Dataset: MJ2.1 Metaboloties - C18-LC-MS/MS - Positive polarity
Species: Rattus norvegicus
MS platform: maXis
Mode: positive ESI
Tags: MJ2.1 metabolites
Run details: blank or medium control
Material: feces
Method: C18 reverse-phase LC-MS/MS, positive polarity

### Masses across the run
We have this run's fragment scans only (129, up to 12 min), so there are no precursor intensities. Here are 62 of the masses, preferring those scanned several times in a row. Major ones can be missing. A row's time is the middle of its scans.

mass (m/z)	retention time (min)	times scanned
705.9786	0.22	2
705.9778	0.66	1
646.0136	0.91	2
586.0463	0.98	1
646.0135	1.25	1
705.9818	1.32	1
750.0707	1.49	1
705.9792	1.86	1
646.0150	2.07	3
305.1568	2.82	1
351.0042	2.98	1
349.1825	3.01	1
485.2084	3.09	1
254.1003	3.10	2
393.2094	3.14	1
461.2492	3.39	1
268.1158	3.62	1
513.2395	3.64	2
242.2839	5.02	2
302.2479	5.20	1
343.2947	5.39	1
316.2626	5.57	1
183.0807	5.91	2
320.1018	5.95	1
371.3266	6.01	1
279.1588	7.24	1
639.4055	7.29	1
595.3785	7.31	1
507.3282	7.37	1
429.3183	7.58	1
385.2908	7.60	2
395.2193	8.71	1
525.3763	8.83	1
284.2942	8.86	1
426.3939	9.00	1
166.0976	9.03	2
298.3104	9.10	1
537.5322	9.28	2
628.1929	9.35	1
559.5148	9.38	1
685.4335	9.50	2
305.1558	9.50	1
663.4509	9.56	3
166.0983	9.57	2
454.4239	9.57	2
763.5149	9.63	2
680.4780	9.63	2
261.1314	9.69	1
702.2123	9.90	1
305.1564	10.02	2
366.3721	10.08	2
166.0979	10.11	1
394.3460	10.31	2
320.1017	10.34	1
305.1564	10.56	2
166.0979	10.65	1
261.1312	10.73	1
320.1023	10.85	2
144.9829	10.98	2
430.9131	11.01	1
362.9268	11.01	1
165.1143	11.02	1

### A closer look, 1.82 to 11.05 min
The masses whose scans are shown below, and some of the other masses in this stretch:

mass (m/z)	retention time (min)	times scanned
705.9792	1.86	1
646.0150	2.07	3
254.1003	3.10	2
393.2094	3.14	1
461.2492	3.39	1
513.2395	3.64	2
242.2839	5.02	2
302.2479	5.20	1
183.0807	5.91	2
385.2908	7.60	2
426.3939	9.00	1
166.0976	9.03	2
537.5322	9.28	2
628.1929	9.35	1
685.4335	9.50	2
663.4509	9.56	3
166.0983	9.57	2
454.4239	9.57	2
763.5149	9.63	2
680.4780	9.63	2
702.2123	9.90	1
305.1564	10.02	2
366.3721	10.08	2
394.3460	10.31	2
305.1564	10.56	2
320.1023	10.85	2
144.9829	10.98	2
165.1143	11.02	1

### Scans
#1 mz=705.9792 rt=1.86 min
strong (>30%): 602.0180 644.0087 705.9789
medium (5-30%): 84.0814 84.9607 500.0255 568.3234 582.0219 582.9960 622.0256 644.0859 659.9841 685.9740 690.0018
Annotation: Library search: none. Formula: undetermined. Mass differences fit HF to 685.9740. Low-mass fragments fit 84.0814 C5H10N+.

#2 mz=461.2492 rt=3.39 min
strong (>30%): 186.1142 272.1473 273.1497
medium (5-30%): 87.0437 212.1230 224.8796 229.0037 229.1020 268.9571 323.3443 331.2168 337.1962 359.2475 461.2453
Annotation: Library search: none. Formula: undetermined. Low-mass fragments fit 87.0437 C4H7O2+.

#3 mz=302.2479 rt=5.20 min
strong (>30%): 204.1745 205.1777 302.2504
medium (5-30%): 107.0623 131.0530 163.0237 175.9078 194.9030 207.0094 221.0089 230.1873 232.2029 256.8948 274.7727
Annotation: Best ion formula, uncertain: C20H32NO+.

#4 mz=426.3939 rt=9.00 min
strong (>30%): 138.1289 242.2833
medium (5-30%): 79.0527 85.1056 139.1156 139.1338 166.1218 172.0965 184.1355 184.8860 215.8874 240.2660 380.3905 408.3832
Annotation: Ion formula C26H52NO3+; adduct and structure open.

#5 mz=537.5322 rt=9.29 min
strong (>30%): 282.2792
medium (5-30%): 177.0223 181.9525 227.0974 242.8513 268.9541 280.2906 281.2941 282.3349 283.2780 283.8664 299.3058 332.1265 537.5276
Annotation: Best ion formula, uncertain: C34H69N2O2+. This scan alone may not settle the call. Estimated probability 0.80.
Structure candidates for C34H68N2O2 [M+H]+, most likely first: N-[2-(hexadecanoylamino)ethyl]hexadecanamide, CCCCCCCCCCCCCCCC(=O)NCCNC(=O)CCCCCCCCCCCCCCC, p=27%; 2-hexyl-N-[2-(2-hexyldecanoylamino)ethyl]decanamide, CCCCCCCCC(CCCCCC)C(=O)NCCNC(=O)C(CCCCCC)CCCCCCCC, p=3%; not listed, p=70%
Annotated peaks: 281.2941 C18H37N2+; 282.2792 C18H36NO+; 299.3058 C18H39N2O+

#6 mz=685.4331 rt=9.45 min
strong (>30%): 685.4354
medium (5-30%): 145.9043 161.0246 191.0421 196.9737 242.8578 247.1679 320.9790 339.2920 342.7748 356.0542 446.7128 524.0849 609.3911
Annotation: Best ion formula, uncertain: C42H63NaO4P+. This ion alone may not settle the call.

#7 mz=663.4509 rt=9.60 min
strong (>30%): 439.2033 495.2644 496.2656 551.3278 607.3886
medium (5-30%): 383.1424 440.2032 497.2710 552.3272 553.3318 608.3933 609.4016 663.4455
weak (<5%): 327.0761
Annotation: Tris(2,4-di-tert-butylphenyl)phosphate, C42H63O4P, [M+H]+, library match (level 2). SMILES CC(C)(C)c1ccc(OP(=O)(Oc2ccc(C(C)(C)C)cc2C(C)(C)C)Oc2ccc(C(C)(C)C)cc2C(C)(C)C)c(C(C)(C)C)c1 Isomers are not excluded.
Annotated peaks: 383.1424 C22H24O4P+; 439.2033 C26H32O4P+; 495.2644 C30H40O4P+ loss of C12H24; 551.3278 C34H48O4P+ loss of C8H16; 607.3886 C38H56O4P+ loss of C4H8

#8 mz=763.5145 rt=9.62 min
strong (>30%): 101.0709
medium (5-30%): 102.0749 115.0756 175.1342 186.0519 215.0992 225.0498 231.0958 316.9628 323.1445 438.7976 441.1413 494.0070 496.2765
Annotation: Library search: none. Formula: undetermined. Low-mass fragments fit 115.0756 C6H11O2+, 101.0709 C4H9N2O+.

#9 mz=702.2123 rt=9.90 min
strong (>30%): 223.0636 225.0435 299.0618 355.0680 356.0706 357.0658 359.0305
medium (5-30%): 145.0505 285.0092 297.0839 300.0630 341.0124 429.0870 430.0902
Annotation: Reads as siloxane background ion. This scan alone may not settle the call. Estimated probability 0.93.

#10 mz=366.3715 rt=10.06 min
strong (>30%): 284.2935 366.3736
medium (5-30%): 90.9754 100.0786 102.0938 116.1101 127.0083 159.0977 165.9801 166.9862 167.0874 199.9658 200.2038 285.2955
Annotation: Best ion formula, uncertain: C24H48NO+. Estimated probability 0.57.
Annotated peaks: 284.2935 C18H38NO+ loss of C6H10; 366.3736 C24H48NO+ precursor

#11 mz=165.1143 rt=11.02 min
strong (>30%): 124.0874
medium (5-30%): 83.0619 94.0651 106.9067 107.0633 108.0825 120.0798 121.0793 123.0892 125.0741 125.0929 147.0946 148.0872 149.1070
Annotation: Best ion formula, uncertain: C8H13N4+. This scan alone may not settle the call. Much of the strong signal is not assigned to this ion.

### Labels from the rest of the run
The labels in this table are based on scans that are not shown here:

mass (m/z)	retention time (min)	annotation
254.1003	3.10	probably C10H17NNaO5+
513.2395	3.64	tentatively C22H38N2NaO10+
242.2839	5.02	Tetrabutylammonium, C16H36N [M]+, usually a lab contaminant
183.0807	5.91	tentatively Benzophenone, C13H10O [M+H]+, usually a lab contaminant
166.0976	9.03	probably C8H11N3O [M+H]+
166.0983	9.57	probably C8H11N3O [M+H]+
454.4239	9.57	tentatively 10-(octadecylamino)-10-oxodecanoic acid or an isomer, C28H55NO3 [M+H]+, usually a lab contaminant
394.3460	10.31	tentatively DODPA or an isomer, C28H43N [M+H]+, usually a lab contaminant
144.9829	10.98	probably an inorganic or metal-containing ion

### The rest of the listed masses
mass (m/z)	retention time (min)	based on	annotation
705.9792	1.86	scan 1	not assigned
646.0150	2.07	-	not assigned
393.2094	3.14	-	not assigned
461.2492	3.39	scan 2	not assigned
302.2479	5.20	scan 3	tentatively C20H32NO+
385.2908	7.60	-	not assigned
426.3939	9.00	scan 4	probably C26H52NO3+
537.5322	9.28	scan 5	tentatively C34H69N2O2+
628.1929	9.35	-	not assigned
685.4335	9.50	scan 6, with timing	probably [M+Na]+ of the molecule that gives 663.4509 (putatively Tris(2,4-di-tert-butylphenyl)phosphate), usually a lab contaminant
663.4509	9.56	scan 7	putatively Tris(2,4-di-tert-butylphenyl)phosphate, C42H63O4P [M+H]+, usually a lab contaminant
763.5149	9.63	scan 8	not assigned
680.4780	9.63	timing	probably [M+NH4]+ of the molecule that gives 663.4509 (putatively Tris(2,4-di-tert-butylphenyl)phosphate), usually a lab contaminant
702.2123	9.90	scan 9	probably a siloxane background ion
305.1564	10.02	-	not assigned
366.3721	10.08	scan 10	tentatively C24H48NO+
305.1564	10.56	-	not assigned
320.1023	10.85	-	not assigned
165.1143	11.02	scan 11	tentatively C8H13N4+ (the spectrum may be mixed)

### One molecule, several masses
- At 9.56 min, 3 masses probably come from one molecule, putatively Tris(2,4-di-tert-butylphenyl)phosphate (C42H63O4P), usually a lab contaminant: 663.4509 [M+H]+, 685.4335 [M+Na]+ and 680.4780 [M+NH4]+.